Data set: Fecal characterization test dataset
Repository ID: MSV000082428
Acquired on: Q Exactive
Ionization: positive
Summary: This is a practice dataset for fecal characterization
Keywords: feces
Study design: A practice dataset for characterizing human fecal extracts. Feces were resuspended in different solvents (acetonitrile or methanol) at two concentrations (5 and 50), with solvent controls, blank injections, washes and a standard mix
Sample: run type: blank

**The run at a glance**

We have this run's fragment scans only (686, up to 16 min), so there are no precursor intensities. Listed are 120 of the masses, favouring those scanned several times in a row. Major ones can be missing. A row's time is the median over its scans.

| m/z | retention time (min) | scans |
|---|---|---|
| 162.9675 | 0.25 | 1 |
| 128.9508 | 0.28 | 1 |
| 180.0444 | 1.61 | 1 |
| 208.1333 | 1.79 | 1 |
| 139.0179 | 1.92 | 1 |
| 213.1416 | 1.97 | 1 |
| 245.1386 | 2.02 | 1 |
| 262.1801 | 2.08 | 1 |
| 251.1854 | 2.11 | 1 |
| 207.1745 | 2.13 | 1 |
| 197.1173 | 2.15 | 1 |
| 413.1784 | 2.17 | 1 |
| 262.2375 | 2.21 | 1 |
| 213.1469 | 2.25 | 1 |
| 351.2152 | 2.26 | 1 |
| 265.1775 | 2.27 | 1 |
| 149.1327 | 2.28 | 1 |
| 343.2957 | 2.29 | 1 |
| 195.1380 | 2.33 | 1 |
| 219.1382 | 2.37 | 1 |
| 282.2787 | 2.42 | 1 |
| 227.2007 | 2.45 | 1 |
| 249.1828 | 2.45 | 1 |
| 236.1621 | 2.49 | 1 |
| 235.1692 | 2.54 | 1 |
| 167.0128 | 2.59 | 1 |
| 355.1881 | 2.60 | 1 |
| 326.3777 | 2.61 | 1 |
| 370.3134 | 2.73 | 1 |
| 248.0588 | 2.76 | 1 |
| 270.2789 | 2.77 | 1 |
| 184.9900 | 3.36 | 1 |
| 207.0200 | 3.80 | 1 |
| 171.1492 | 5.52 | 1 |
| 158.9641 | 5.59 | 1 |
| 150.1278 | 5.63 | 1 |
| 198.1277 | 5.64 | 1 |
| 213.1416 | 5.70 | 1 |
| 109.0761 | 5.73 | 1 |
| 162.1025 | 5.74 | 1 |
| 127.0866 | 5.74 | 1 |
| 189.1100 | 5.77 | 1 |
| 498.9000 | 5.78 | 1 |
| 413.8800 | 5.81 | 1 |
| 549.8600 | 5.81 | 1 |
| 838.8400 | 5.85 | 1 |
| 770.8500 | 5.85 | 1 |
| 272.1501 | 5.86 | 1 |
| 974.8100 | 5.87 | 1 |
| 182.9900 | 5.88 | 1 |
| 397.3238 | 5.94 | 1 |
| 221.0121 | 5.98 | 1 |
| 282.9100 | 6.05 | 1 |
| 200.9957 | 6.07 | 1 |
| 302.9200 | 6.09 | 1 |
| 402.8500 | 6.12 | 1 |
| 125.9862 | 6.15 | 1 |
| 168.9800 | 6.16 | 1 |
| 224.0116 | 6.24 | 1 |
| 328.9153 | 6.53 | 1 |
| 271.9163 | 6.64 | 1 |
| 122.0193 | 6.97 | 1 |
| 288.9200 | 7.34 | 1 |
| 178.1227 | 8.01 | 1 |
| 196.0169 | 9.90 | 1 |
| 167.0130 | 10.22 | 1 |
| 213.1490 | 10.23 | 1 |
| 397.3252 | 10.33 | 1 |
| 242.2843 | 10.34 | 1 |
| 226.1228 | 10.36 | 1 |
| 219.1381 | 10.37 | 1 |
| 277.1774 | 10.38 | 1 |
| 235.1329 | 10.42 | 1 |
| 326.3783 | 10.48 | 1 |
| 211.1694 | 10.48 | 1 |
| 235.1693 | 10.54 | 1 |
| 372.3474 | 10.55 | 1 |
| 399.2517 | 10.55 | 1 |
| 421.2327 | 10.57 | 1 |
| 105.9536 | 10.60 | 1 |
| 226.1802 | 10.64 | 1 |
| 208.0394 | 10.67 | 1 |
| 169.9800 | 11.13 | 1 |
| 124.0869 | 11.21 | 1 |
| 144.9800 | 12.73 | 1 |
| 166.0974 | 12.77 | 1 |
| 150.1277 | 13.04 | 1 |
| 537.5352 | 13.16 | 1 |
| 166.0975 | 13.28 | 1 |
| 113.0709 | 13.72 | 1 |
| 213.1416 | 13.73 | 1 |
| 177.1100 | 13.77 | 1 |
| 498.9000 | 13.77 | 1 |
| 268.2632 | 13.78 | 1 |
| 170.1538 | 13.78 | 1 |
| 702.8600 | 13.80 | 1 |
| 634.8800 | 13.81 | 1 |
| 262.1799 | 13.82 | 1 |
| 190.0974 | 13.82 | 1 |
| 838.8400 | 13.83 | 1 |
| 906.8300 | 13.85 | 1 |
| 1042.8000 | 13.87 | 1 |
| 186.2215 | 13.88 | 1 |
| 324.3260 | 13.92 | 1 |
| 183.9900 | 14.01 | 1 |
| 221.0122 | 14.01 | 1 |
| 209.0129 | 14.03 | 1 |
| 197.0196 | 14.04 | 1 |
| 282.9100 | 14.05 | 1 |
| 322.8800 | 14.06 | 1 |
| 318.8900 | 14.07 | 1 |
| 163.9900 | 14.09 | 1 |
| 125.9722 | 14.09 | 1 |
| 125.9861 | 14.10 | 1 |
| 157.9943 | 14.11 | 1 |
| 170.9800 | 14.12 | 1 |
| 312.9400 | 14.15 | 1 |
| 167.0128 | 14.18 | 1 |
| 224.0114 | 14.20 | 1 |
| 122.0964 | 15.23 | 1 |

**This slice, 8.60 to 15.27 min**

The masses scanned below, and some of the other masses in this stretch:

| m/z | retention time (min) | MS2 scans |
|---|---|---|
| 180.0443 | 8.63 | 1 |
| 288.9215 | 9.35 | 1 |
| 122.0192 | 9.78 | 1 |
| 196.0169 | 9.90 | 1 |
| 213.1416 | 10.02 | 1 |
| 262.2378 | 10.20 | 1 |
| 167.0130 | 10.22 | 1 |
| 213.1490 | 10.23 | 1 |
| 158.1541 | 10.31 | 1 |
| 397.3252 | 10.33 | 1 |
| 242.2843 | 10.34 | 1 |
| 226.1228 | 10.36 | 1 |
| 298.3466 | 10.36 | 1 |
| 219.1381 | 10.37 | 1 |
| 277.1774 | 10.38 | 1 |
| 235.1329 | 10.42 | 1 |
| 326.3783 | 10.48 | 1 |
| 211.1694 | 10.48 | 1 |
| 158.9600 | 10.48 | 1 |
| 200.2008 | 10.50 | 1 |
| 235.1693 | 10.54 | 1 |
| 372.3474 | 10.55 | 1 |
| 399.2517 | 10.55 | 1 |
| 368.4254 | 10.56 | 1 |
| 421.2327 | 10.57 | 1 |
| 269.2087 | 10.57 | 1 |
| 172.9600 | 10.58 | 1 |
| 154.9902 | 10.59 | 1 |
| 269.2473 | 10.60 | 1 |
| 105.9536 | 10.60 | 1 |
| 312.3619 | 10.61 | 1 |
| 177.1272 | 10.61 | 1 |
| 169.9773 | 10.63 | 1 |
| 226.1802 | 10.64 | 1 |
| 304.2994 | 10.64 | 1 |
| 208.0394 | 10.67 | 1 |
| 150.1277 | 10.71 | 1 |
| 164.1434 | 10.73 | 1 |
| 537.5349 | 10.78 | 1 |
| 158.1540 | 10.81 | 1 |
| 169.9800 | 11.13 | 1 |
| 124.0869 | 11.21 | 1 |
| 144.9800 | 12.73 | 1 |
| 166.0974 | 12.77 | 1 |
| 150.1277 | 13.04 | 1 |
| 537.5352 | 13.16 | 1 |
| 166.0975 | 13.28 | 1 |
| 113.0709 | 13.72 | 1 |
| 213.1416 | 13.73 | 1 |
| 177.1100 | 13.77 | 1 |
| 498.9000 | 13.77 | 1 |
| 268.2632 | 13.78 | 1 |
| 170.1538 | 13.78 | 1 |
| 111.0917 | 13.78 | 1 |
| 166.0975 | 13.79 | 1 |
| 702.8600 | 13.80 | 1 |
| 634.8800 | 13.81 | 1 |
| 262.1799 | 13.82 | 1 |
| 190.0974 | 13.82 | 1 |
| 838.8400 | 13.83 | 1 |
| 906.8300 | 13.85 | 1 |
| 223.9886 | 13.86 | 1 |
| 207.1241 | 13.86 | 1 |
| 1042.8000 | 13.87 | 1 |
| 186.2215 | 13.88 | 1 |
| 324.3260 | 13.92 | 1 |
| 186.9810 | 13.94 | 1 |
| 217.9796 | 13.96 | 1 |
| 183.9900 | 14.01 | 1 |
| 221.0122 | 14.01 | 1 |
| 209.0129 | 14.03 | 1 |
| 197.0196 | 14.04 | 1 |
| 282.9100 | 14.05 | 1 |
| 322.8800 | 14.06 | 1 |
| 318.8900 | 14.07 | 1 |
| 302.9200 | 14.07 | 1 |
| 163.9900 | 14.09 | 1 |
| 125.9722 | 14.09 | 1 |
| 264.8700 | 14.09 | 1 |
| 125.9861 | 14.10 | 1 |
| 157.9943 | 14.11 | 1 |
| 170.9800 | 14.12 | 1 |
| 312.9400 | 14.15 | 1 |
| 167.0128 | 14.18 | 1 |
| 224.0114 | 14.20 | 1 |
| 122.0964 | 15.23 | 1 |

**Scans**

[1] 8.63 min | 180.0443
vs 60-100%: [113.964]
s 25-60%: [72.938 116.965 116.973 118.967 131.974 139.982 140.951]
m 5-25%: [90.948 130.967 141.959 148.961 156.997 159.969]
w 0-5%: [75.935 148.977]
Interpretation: Likely iron adduct ion: FeC5H16O3+. Confidence 0.93.

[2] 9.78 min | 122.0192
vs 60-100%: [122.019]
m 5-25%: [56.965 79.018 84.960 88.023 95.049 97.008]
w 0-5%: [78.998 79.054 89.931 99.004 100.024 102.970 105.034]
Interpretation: Unassigned.

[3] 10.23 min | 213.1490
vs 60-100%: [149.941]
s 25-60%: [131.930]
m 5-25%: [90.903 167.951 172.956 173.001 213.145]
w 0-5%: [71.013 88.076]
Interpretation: Likely inorganic or metal-containing ion. Confidence 0.80.

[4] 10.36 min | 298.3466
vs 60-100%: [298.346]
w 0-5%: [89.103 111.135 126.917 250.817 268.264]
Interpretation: Ion formula probably C20H44N+.

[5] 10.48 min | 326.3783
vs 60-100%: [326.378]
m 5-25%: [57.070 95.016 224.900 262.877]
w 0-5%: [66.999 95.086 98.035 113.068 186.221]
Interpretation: Ion formula probably C22H48N+.

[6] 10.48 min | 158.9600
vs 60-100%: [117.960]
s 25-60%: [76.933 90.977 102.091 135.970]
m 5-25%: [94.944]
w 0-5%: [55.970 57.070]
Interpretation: Likely inorganic or metal-containing ion. Confidence 0.80.

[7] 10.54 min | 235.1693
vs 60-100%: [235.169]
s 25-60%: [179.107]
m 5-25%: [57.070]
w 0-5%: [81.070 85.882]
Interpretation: [M+H]+ of C15H22O2; a weak lead is 3,5-Ditert-butyl-4-hydroxybenzaldehyde, CC(C)(C)c1cc(C=O)cc(C(C)(C)C)c1O or something close to it. Confidence 0.59.
Peaks:
m/z 57.070 C4H9+ (loss of C11H14O2)
m/z 81.070 C6H9+ (loss of C9H14O2)
m/z 179.107 C11H15O2+ (loss of C4H8)
m/z 235.169 C15H23O2+ precursor
Structure candidates for C15H22O2 [M+H]+, most likely first:
3,5-Ditert-butyl-4-hydroxybenzaldehyde, CC(C)(C)c1cc(C=O)cc(C(C)(C)C)c1O (44%)
3,5-Di-tert-butylsalicylaldehyde, CC(C)(C)c1cc(C=O)c(O)c(C(C)(C)C)c1 (6%)
not listed (50%)

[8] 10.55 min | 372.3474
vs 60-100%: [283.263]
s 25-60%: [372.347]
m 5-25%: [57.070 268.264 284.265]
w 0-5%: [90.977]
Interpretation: C22H46NO3+; most likely C22H46NO3 as [M]+. No structure assigned. Confidence 0.86.
Peaks:
m/z 57.070 C4H9+
m/z 268.264 C17H34NO+ (loss of C5H12O2)
m/z 283.263 C18H35O2+ (loss of C4H11NO)
m/z 372.347 C22H46NO3+ precursor
Structure candidates for C22H46NO3 [M]+, most likely first:
2-hexadecanoyloxyethyl-(2-hydroxyethyl)-dimethylazanium, CCCCCCCCCCCCCCCC(=O)OCC[N+](C)(C)CCO (62%)
not listed (38%)

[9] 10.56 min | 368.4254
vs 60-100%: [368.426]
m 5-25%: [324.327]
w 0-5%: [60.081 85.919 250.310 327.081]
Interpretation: Ion formula probably C25H54N+. This scan alone may not settle the call.

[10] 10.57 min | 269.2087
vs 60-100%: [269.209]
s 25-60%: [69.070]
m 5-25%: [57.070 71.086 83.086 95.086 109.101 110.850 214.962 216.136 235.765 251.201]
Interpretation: Tentative formulas, best first: C14H30NaO3+ 0.12.

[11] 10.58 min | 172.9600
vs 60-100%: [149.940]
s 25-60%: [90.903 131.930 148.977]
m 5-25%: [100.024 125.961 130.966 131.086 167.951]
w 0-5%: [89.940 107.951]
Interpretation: Likely inorganic or metal-containing ion. Confidence 0.80.

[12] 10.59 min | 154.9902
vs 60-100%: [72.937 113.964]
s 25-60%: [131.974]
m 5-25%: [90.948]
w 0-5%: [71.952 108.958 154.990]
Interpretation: Likely inorganic or metal-containing ion. Confidence 0.80.

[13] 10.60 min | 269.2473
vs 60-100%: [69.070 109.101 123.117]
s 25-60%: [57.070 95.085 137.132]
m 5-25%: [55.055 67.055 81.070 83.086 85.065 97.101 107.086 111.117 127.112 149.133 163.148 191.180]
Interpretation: C17H33O2+; most likely C17H32O2 as [M+H]+. No structure assigned. Confidence 0.85.
Peaks:
m/z 55.055 C4H7+
m/z 57.070 C4H9+
m/z 67.055 C5H7+
m/z 69.070 C5H9+
m/z 81.070 C6H9+ (loss of C11H24O2)
m/z 83.086 C6H11+ (loss of C11H22O2)
m/z 85.065 C5H9O+ (loss of C12H24O)
m/z 95.085 C7H11+ (loss of C10H22O2)
m/z 97.101 C7H13+ (loss of C10H20O2)
m/z 107.086 C8H11+
m/z 109.101 C8H13+ (loss of C9H20O2)
m/z 111.117 C8H15+ (loss of C9H18O2)
m/z 123.117 C9H15+ (loss of C8H18O2)
m/z 127.112 C8H15O+ (loss of C9H18O)
m/z 137.132 C10H17+ (loss of C7H16O2)
m/z 191.180 C14H23+
Structure candidates for C17H32O2 [M+H]+, most likely first:
CC(O)CC1C(C)(O)CCC2C(C)(C)CCCC21C (16%)
not listed (84%)

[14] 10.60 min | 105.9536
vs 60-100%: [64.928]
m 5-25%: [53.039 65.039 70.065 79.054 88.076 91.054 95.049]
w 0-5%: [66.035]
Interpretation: No confident match or formula.

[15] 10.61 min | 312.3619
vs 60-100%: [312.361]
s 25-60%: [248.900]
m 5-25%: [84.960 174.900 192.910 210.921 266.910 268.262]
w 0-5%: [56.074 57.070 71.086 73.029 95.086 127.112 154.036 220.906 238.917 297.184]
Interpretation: No confident match or formula.

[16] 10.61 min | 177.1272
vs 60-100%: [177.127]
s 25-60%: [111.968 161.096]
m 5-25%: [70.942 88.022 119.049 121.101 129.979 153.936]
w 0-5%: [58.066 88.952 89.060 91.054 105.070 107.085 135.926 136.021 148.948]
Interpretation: Ion formula probably C12H17O+.

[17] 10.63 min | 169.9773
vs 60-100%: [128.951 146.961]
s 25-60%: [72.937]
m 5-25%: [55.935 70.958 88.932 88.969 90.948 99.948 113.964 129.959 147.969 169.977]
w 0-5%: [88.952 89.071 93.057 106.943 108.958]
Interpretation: Likely inorganic or metal-containing ion. Confidence 0.80.

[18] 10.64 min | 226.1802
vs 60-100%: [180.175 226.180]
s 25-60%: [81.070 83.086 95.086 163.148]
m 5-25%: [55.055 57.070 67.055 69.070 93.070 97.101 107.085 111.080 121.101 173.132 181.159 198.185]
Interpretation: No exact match. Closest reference: FA 13:1;O2 ([M+H-H2O]+ 227.1642), shifted by -0.9840 (+HN -O). That gives C13H24NO2+. Most simply O replaced by NH (such as acid to amide), position undetermined. The scaffold is a hypothesis.
Peaks:
m/z 55.055 C4H7+ (loss of C9H17NO2)
m/z 57.070 C4H9+ (loss of C9H15NO2)
m/z 67.055 C5H7+ (loss of C8H17NO2)
m/z 69.070 C5H9+ (loss of C8H15NO2)
m/z 81.070 C6H9+ (loss of C7H15NO2)
m/z 83.086 C6H11+ (loss of C7H13NO2)
m/z 93.070 C7H9+ (loss of C6H15NO2)
m/z 95.086 C7H11+ (loss of C6H13NO2)
m/z 97.101 C7H13+ (loss of C6H11NO2)
m/z 107.085 C8H11+ (loss of C5H13NO2)
m/z 111.080 C7H11O+ (loss of C6H13NO)
m/z 121.101 C9H13+ (loss of C4H11NO2)
m/z 163.148 C12H19+ (loss of CH5NO2)
m/z 180.175 C12H22N+ (loss of CH2O2)
m/z 181.159 C12H21O+ (loss of CH3NO)
m/z 226.180 C13H24NO2+ precursor

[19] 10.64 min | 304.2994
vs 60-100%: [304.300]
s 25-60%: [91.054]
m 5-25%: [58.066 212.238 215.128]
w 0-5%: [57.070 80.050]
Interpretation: [M]+ of C21H38N: Benzododecinium, CCCCCCCCCCCC[N+](C)(C)Cc1ccccc1, or an isomer much like it. Confidence 0.95. Likely class: Benzene and substituted derivatives.
Peaks:
m/z 58.066 C3H8N+
m/z 80.050 C5H6N+
m/z 91.054 C7H7+
m/z 212.238 C14H30N+ (loss of C7H8)
m/z 304.300 C21H38N+ precursor
Structure candidates for C21H38N [M]+, most likely first:
Benzododecinium, CCCCCCCCCCCC[N+](C)(C)Cc1ccccc1 (48%)
not listed (52%)

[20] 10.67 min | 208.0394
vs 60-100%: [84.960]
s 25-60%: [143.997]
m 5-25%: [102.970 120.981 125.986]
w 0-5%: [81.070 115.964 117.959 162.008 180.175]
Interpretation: Likely calcium adduct ion: CaC7H10N3O2+. Confidence 0.80.

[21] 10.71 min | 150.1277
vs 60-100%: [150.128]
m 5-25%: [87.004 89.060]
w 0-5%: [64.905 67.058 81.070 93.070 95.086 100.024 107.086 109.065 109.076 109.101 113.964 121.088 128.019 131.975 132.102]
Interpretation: Ion formula probably C10H16N+.

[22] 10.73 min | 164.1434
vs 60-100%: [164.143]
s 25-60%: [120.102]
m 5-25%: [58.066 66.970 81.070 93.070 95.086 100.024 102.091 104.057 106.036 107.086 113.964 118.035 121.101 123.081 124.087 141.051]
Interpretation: Ion formula probably C11H18N+. This scan alone may not settle the call.

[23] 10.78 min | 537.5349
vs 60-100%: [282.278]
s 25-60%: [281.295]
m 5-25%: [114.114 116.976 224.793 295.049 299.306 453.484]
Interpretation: [M+H]+ of C34H68N2O2; a weak lead is N-[2-(hexadecanoylamino)ethyl]hexadecanamide, CCCCCCCCCCCCCCCC(=O)NCCNC(=O)CCCCCCCCCCCCCCC or something close to it. Confidence 0.51. Likely class: Fatty Acyls.
Peaks:
m/z 281.295 C18H37N2+
m/z 282.278 C18H36NO+
m/z 299.306 C18H39N2O+
Structure candidates for C34H68N2O2 [M+H]+, most likely first:
N-[2-(hexadecanoylamino)ethyl]hexadecanamide, CCCCCCCCCCCCCCCC(=O)NCCNC(=O)CCCCCCCCCCCCCCC (42%)
2-hexyl-N-[2-(2-hexyldecanoylamino)ethyl]decanamide, CCCCCCCCC(CCCCCC)C(=O)NCCNC(=O)C(CCCCCC)CCCCCCCC (4%)
not listed (54%)

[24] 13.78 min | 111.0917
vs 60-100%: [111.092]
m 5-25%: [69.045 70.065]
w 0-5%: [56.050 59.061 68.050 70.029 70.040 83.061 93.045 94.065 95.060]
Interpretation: Ion formula C6H11N2+; adduct and structure open. Confidence 1.00.
Peaks:
m/z 59.061 C2H7N2+ (loss of C4H4)
m/z 69.045 C3H5N2+ (loss of C3H6)
m/z 70.065 C4H8N+ (loss of C2H3N)
m/z 83.061 C4H7N2+ (loss of C2H4)
m/z 111.092 C6H11N2+ precursor

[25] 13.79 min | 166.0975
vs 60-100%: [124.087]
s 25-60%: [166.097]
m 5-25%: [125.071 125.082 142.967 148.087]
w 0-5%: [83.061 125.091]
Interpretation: Ion formula C8H12N3O+; adduct and structure open. Confidence 0.99.
Peaks:
m/z 83.061 C4H7N2+ (loss of C4H5NO)
m/z 124.087 C6H10N3+ (loss of C2H2O)
m/z 125.071 C6H9N2O+ (loss of C2H3N)
m/z 148.087 C8H10N3+ (loss of H2O)
m/z 166.097 C8H12N3O+ precursor

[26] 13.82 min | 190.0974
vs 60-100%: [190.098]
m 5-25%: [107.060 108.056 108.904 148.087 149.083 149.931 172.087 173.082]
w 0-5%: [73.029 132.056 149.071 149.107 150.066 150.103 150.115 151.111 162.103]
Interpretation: Ion formula C10H12N3O+; adduct and structure open. Confidence 1.00.
Peaks:
m/z 107.060 C6H7N2+ (loss of C4H5NO)
m/z 108.056 C5H6N3+ (loss of C5H6O)
m/z 132.056 C7H6N3+ (loss of C3H6O)
m/z 148.087 C8H10N3+ (loss of C2H2O)
m/z 149.071 C8H9N2O+ (loss of C2H3N)
m/z 149.083 C9H11NO+•
m/z 150.066 C7H8N3O+ (loss of C3H4)
m/z 162.103 C9H12N3+ (loss of CO)
m/z 172.087 C10H10N3+ (loss of H2O)
m/z 190.098 C10H12N3O+ precursor

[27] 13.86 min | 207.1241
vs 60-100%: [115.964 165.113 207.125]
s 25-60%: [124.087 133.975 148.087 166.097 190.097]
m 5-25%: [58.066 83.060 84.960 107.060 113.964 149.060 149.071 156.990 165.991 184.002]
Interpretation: Ion formula probably C10H15N4O+. Confidence 0.59.
Peaks:
m/z 58.066 C3H8N+ (loss of C7H7N3O)
m/z 83.060 C4H7N2+ (loss of C6H8N2O)
m/z 107.060 C6H7N2+ (loss of C4H8N2O)
m/z 124.087 C6H10N3+ (loss of C4H5NO)
m/z 148.087 C8H10N3+ (loss of C2H5NO)
m/z 149.071 C8H9N2O+ (loss of C2H6N2)
m/z 165.113 C8H13N4+ (loss of C2H2O)
m/z 166.097 C8H12N3O+ (loss of C2H3N)
m/z 190.097 C10H12N3O+ (loss of NH3)
m/z 207.125 C10H15N4O+ precursor

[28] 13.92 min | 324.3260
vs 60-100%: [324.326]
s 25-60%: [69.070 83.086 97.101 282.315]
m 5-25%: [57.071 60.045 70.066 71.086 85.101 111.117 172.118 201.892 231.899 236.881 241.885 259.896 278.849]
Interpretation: Ion formula C21H42NO+; adduct and structure open. Confidence 1.00.
Peaks:
m/z 57.071 C4H9+
m/z 60.045 C2H6NO+
m/z 69.070 C5H9+
m/z 70.066 C4H8N+
m/z 71.086 C5H11+
m/z 83.086 C6H11+
m/z 85.101 C6H13+
m/z 97.101 C7H13+
m/z 111.117 C8H15+
m/z 282.315 C19H40N+ (loss of C2H2O)
m/z 324.326 C21H42NO+ precursor

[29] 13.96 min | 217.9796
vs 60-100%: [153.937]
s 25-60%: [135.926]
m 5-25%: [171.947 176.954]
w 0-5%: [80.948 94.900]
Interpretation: Likely inorganic or metal-containing ion. Confidence 0.80.

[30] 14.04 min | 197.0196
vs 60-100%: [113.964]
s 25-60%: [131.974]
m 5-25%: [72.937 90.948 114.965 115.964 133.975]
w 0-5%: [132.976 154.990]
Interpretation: Likely inorganic or metal-containing ion. Confidence 0.80.

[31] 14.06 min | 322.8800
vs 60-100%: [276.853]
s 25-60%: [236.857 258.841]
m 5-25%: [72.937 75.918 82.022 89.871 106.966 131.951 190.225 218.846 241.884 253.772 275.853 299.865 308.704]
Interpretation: Likely inorganic or metal-containing ion. Confidence 0.80.

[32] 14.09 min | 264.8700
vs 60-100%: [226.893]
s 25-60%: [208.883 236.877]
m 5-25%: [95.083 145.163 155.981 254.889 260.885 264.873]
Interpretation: Likely inorganic or metal-containing ion. Confidence 0.80.

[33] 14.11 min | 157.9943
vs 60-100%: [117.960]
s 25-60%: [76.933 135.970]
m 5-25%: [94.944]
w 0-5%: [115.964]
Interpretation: Likely inorganic or metal-containing ion. Confidence 0.80.

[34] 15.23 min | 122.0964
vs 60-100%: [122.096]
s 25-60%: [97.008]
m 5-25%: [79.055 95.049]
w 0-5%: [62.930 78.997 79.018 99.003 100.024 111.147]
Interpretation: Ion formula probably C8H12N+.

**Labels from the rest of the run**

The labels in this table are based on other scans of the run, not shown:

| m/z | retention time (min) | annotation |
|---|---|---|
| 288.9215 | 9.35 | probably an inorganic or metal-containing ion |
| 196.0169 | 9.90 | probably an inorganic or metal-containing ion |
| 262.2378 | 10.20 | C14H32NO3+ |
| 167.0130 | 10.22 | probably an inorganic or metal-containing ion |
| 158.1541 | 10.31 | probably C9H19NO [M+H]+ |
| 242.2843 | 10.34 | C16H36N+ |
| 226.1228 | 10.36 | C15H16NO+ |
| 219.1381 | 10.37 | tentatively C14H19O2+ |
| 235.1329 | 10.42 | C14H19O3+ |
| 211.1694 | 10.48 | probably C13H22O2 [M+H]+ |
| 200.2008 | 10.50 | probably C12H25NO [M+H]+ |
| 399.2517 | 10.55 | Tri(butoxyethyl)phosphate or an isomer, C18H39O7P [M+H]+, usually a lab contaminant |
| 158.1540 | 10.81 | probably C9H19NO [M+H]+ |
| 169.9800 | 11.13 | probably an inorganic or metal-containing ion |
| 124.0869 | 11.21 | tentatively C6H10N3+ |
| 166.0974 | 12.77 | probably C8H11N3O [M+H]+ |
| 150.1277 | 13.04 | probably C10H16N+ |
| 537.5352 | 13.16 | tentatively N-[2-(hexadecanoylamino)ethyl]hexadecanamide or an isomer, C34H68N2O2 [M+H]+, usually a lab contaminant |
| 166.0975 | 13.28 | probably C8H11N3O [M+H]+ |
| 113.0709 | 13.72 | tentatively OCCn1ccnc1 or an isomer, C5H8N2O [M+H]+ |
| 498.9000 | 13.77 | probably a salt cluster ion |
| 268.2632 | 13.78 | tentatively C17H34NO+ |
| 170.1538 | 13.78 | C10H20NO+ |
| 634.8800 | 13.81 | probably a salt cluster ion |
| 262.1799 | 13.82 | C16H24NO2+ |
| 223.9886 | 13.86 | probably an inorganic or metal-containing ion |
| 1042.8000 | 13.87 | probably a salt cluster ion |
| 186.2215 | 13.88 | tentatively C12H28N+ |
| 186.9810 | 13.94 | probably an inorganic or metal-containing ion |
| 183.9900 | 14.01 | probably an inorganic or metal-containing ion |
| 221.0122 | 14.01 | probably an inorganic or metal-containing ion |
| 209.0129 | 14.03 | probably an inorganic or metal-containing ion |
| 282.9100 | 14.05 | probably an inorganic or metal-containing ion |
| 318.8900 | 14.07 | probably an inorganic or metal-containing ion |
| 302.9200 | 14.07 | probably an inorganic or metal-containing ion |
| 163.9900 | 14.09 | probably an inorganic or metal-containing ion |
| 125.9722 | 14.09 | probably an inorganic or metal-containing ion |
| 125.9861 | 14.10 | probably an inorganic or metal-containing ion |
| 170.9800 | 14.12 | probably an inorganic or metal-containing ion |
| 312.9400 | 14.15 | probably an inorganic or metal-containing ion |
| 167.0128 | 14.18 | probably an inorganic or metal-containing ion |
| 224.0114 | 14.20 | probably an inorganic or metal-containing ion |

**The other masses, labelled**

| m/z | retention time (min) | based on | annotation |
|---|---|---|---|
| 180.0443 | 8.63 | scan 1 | probably an iron adduct ion |
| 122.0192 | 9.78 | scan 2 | not assigned |
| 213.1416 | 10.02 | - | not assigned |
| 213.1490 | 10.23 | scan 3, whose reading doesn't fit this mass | not assigned |
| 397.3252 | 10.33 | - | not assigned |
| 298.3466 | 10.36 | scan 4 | tentatively C20H44N+ |
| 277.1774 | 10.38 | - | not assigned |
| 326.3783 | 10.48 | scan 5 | tentatively C22H48N+ |
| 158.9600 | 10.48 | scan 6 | probably an inorganic or metal-containing ion |
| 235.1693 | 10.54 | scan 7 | tentatively 3,5-Ditert-butyl-4-hydroxybenzaldehyde or an isomer, C15H22O2 [M+H]+, usually a lab contaminant |
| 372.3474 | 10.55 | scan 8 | probably C22H46NO3 [M]+ |
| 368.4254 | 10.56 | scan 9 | tentatively C25H54N+ |
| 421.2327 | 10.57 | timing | probably [M+Na]+ of the molecule that gives 399.2517 (Tri(butoxyethyl)phosphate or an isomer), usually a lab contaminant |
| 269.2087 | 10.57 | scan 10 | not assigned |
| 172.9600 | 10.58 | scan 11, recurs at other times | probably an inorganic or metal-containing ion (perhaps background, or a peak's tail) |
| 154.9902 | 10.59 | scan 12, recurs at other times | probably an inorganic or metal-containing ion (perhaps background, or a peak's tail) |
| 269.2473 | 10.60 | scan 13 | probably C17H32O2 [M+H]+ |
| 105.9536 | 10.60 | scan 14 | not assigned |
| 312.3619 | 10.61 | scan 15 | not assigned |
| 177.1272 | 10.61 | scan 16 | tentatively C12H17O+ |
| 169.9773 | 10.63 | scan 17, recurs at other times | probably an inorganic or metal-containing ion (perhaps background, or a peak's tail) |
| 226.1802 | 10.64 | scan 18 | C13H24NO2+ |
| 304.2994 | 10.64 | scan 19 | Benzododecinium or an isomer, C21H38N [M]+, usually a lab contaminant |
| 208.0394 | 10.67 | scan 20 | probably a calcium adduct ion |
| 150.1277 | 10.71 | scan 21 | tentatively C10H16N+ |
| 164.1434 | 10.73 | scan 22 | tentatively C11H18N+ |
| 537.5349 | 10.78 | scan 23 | tentatively N-[2-(hexadecanoylamino)ethyl]hexadecanamide or an isomer, C34H68N2O2 [M+H]+, usually a lab contaminant |
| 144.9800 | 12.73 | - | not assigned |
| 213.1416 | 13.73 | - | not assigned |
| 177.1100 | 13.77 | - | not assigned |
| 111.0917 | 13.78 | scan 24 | C6H11N2+ |
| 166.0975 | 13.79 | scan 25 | C8H12N3O+ |
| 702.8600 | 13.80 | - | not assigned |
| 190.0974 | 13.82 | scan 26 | C10H12N3O+ |
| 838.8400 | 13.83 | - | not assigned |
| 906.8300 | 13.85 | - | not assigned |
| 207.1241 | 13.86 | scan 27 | tentatively C10H15N4O+ |
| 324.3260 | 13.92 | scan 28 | C21H42NO+ |
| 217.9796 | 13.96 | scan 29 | probably an inorganic or metal-containing ion |
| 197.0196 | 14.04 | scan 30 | probably an inorganic or metal-containing ion |
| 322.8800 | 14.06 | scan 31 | probably an inorganic or metal-containing ion |
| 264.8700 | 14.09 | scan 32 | probably an inorganic or metal-containing ion |
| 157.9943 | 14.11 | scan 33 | probably an inorganic or metal-containing ion |
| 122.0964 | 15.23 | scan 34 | tentatively C8H12N+ |

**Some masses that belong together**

- At 10.55 min, 2 masses probably come from one molecule, Tri(butoxyethyl)phosphate or an isomer (C18H39O7P), usually a lab contaminant: 399.2517 [M+H]+ and 421.2327 [M+Na]+.